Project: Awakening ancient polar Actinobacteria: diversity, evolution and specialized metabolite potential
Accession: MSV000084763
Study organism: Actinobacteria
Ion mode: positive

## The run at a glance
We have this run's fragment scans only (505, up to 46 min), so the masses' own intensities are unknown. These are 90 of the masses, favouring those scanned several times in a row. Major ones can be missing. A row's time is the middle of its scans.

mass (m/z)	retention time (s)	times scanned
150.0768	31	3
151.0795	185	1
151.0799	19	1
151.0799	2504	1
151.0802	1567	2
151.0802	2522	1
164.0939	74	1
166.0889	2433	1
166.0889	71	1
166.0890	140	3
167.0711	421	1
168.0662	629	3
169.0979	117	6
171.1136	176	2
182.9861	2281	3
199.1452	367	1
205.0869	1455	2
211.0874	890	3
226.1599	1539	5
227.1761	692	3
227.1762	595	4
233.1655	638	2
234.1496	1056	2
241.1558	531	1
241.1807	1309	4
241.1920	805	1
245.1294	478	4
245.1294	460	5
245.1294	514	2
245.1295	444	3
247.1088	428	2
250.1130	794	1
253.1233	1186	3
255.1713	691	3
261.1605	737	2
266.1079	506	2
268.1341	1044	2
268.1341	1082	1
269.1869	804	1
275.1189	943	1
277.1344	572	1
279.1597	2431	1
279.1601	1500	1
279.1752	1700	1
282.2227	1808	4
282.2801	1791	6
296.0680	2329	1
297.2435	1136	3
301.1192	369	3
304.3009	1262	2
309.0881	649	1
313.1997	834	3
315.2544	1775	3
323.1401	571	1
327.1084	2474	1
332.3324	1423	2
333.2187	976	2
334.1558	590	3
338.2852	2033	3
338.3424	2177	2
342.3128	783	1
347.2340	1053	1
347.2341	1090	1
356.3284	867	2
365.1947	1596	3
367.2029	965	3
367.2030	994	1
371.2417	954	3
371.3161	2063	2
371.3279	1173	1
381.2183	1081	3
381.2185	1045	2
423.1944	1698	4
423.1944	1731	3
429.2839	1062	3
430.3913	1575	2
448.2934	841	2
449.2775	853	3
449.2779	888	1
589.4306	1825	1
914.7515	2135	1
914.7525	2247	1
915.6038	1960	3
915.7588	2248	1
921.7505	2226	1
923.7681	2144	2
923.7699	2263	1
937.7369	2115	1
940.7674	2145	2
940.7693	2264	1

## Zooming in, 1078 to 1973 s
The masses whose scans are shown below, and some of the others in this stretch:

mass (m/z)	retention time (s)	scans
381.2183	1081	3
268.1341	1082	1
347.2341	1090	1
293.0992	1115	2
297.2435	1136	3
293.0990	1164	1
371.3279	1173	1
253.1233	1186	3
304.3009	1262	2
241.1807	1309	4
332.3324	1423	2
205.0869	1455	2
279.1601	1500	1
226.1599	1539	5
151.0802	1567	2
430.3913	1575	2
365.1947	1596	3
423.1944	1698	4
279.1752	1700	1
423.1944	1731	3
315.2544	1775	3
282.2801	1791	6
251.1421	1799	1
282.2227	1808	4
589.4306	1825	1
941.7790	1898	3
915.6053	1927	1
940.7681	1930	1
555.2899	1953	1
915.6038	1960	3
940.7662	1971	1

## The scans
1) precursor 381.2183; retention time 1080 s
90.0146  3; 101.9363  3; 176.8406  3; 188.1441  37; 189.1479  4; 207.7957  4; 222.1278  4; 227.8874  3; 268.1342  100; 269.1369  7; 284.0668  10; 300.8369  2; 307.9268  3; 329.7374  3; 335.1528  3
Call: C23H29N2O3+; most likely C23H28N2O3 as [M+H]+. No structure assigned. Estimated probability 0.92. Likely class: Carboxylic acids and derivatives.
Peaks: 268.1342 C17H18NO2+ | 188.1441 C13H18N+

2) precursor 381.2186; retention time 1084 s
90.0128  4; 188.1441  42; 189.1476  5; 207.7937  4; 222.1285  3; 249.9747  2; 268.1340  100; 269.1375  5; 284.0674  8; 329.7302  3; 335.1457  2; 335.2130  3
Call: C23H29N2O3+; most likely C23H28N2O3 as [M+H]+. No structure assigned. Estimated probability 0.93. Likely class: Carboxylic acids and derivatives.
Peaks: 268.1340 C17H18NO2+ | 188.1441 C13H18N+

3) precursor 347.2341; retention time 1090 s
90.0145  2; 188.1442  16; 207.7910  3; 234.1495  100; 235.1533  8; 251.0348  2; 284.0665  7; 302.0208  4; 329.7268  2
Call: C20H31N2O3+; most likely C20H30N2O3 as [M+H]+. No structure assigned. Estimated probability 0.97. Likely class: Carboxylic acids and derivatives.
Peaks: 234.1495 C14H20NO2+ | 188.1442 C13H18N+
Candidates for C20H30N2O3 [M+H]+, with the chance of each: CC(C)CC(NC(Cc1ccccc1)C(=O)N1CCCCC1)C(=O)O (in silico): 11% | not listed: 89%

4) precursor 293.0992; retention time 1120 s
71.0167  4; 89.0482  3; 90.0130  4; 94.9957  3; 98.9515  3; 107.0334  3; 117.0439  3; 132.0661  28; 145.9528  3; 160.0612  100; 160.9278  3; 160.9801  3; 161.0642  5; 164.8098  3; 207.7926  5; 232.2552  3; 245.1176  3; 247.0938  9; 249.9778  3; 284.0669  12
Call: [M+H]+ of C10H16N2O8; best candidate, uncertain: EDTA, O=C(O)CN(CCN(CC(=O)O)CC(=O)O)CC(=O)O. Estimated probability 0.56. Likely class: Carboxylic acids and derivatives. This scan alone may not settle the call.
Peaks: 247.0938 C9H15N2O6+ (CH2O2 lost) | 160.0612 C6H10NO4+ | 132.0661 C5H10NO3+
Candidates for C10H16N2O8 [M+H]+, with the chance of each: EDTA, O=C(O)CN(CCN(CC(=O)O)CC(=O)O)CC(=O)O: 56% | O=COCN(CCN(CC(=O)O)CC(=O)O)COC=O: 10% | O=CC(O)N(CCN(CC(=O)O)CC(=O)O)CC(=O)O: 4% | EDDS, O=C(O)CC(NCCNC(CC(=O)O)C(=O)O)C(=O)O: 4% | not listed: 26%

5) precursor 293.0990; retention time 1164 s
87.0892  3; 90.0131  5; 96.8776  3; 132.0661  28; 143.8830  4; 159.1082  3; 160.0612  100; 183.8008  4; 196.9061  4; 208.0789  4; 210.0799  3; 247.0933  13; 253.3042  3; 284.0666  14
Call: [M+H]+ of C10H16N2O8; best candidate, uncertain: EDTA, O=C(O)CN(CCN(CC(=O)O)CC(=O)O)CC(=O)O. The call may need more than this one scan. Estimated probability 0.51.
Peaks: 247.0933 C9H15N2O6+ (CH2O2 lost) | 160.0612 C6H10NO4+ | 132.0661 C5H10NO3+
Candidates for C10H16N2O8 [M+H]+, with the chance of each: EDTA, O=C(O)CN(CCN(CC(=O)O)CC(=O)O)CC(=O)O: 51% | O=CC(O)N(CCN(CC(=O)O)CC(=O)O)CC(=O)O: 3% | not listed: 46%

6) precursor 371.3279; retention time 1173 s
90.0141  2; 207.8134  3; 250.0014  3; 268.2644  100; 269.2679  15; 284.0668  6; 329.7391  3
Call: Ion formula C21H43N2O3+; adduct and structure open. Estimated probability 0.98.
Peaks: 268.2644 C17H34NO+

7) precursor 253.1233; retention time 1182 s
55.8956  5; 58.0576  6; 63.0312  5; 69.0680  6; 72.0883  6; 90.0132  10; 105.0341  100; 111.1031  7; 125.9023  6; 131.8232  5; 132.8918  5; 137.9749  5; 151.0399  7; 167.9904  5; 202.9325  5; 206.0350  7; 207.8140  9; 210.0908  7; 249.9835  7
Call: Best ion formula, uncertain: C17H17O2+. Estimated probability 0.77.
Peaks: 105.0341 C7H5O+

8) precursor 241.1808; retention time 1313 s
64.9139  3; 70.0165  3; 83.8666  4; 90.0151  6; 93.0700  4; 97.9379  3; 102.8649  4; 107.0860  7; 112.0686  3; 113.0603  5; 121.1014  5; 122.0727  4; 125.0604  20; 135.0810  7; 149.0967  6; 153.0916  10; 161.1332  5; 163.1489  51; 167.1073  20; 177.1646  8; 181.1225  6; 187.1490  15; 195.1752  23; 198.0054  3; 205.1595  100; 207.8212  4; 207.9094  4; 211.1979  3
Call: Ion formula C14H25O3+; adduct and structure open. Estimated probability 1.00.
Peaks: 205.1595 C14H21O+ (2 H2O lost) | 195.1752 C13H23O+ (CH2O2 lost) | 187.1490 C14H19+ (3 H2O lost) | 181.1225 C11H17O2+ (C3H8O lost) | 177.1646 C13H21+ (CH2O2 + H2O lost) | 167.1073 C10H15O2+ (C4H10O lost) | 163.1489 C12H19+ (C2H6O3 lost) | 161.1332 C12H17+ | 153.0916 C9H13O2+ (C5H12O lost) | 125.0604 C7H9O2+ | 121.1014 C9H13+ | 113.0603 C6H9O2+ | 107.0860 C8H11+ | 93.0700 C7H9+

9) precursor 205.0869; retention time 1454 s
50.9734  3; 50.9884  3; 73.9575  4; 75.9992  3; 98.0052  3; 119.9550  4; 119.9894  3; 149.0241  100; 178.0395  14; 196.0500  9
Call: [M+H-H2O]+ of C12H14O4; best candidate, uncertain: Monobutyl phthalate, CCCCOC(=O)c1ccccc1C(=O)O. Estimated probability 0.51. Likely class: Benzene and substituted derivatives.
Peaks: 149.0241 C8H5O3+ (C4H8 lost)
Candidates for C12H14O4 [M+H-H2O]+, with the chance of each: Monobutyl phthalate, CCCCOC(=O)c1ccccc1C(=O)O: 51% | Diethyl phthalate, CCOC(=O)c1ccccc1C(=O)OCC: 10% | not listed: 39%

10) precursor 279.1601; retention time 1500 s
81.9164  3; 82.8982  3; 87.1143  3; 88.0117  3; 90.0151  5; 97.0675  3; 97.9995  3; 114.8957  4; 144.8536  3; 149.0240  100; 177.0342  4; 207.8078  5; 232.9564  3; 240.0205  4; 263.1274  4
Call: C16H23O4+; most likely C16H22O4 as [M+H]+. No structure assigned. Estimated probability 0.87. Likely class: Benzene and substituted derivatives.
Peaks: 149.0240 C8H5O3+
Candidates for C16H22O4 [M+H]+, with the chance of each: Diisobutyl phthalate, CC(C)COC(=O)c1ccccc1C(=O)OCC(C)C: 16% | Dibutyl phthalate, CCCCOC(=O)c1ccccc1C(=O)OCCCC: 7% | Octyl hydrogen phthalate, CCCCCCCCOC(=O)c1ccccc1C(=O)O: 7% | not listed: 70%

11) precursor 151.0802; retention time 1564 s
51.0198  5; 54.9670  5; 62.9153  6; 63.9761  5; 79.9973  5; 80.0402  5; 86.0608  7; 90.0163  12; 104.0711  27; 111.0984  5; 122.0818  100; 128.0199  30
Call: Best ion formula, uncertain: C5H12NO4+. What was isolated is the M+1 isotope of that ion. Estimated probability 0.53.

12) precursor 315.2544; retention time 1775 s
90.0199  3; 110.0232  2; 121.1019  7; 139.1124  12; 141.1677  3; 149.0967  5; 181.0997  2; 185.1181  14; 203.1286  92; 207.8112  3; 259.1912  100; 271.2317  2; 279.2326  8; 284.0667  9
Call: Putatively Dibutyl sebacate (C18H34O4, [M+H]+): O=C(CCCCCCCCC(=O)OCCCC)OCCCC. Class: Fatty Acyls.
Peaks: 259.1912 C14H27O4+ from *OC(=O)CCCCCCCCC(=O)OCCCC | 203.1286 C10H19O4+ | 185.1181 C10H17O3+ | 149.0967 C10H13O+ | 139.1124 C9H15O+ | 121.1019 C9H13+

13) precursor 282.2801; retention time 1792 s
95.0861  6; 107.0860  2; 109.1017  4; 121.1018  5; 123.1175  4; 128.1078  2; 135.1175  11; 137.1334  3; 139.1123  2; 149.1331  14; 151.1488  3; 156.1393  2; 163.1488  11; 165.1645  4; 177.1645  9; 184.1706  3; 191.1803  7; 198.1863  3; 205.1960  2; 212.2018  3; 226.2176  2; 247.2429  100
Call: Ion formula C18H36NO+; adduct and structure open. Estimated probability 1.00. Likely class: Fatty Acyls.
Peaks: 247.2429 C18H31+ (H2O + NH3 lost) | 149.1331 C11H17+ | 135.1175 C10H15+ | 121.1018 C9H13+ | 109.1017 C8H13+ | 95.0861 C7H11+

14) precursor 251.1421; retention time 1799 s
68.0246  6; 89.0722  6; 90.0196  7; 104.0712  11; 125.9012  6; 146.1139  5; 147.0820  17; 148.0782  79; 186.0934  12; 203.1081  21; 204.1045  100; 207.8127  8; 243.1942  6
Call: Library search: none. Formula: undetermined. Small ions: 104.0712 C4H10NO2+.

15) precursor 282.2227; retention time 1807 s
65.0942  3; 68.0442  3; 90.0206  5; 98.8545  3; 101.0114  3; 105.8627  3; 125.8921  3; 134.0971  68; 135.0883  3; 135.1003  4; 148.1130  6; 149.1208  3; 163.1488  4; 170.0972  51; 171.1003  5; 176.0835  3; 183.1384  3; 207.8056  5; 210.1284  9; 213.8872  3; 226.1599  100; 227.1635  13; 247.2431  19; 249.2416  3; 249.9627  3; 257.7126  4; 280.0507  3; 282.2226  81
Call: C20H28N+; most likely C20H27N as [M+H]+. No structure assigned. Estimated probability 0.99. Likely class: Benzene and substituted derivatives.
Peaks: 282.2226 C20H28N+ (precursor) | 226.1599 C16H20N+ (C4H8 lost) | 210.1284 C15H16N+ (C5H12 lost) | 170.0972 C12H12N+ | 148.1130 C10H14N+ | 134.0971 C9H12N+
Candidates for C20H27N [M+H]+, with the chance of each: DBDPA, CC(C)(C)c1ccc(Nc2ccc(C(C)(C)C)cc2)cc1: 29% | not listed: 71%

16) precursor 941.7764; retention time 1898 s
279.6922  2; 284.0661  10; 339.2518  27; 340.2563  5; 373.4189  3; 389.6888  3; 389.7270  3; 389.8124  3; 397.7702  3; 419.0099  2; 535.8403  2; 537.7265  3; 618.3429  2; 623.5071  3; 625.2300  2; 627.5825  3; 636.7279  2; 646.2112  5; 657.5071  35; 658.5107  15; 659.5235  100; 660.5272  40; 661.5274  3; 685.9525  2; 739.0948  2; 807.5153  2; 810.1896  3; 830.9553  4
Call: Best ion formula, uncertain: C57H106NaO8+.
Peaks: 657.5071 C39H70NaO6+ | 339.2518 C18H36NaO4+

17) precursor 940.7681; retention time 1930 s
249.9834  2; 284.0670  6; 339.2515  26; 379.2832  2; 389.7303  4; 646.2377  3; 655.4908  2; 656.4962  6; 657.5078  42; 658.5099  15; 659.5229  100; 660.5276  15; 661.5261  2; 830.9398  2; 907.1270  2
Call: Best ion formula, uncertain: C57H104NaO8+.

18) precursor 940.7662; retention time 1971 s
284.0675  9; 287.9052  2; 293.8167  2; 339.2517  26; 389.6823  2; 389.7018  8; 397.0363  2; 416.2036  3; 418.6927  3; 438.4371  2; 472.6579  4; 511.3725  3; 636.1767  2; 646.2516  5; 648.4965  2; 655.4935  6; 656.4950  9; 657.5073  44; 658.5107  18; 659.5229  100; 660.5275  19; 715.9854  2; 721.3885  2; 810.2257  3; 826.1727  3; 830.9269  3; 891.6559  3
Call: Best ion formula, uncertain: C57H104NaO8+.

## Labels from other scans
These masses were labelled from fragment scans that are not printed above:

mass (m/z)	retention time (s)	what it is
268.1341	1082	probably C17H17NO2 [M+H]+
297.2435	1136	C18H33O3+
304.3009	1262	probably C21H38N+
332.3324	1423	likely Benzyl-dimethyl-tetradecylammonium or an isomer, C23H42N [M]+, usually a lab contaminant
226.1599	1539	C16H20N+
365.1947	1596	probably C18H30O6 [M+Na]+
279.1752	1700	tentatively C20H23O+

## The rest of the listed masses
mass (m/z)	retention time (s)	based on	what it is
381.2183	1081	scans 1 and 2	probably C23H28N2O3 [M+H]+
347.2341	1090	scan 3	probably C20H30N2O3 [M+H]+
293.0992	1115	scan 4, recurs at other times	tentatively EDTA, C10H16N2O8 [M+H]+, usually a lab contaminant (perhaps background, or a peak's tail)
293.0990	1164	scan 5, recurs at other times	tentatively EDTA, C10H16N2O8 [M+H]+, usually a lab contaminant (perhaps background, or a peak's tail)
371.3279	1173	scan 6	C21H43N2O3+
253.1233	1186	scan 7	tentatively C17H17O2+
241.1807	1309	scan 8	C14H25O3+
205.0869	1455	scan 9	tentatively Monobutyl phthalate, C12H14O4 [M+H-H2O]+, usually a lab contaminant
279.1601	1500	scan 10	probably C16H22O4 [M+H]+
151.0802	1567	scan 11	perhaps an isotope peak of C5H12NO4+
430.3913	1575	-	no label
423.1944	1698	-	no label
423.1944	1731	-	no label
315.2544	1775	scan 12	putatively Dibutyl sebacate, C18H34O4 [M+H]+, usually a lab contaminant
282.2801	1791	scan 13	C18H36NO+
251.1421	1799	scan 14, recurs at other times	no label (perhaps background, or a peak's tail)
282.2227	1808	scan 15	probably C20H27N [M+H]+
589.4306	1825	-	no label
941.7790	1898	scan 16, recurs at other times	tentatively C57H106NaO8+ (perhaps background, or a peak's tail)
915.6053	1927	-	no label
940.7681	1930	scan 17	perhaps an isotope peak of C57H104NaO8+
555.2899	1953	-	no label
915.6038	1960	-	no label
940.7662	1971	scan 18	perhaps an isotope peak of C57H104NaO8+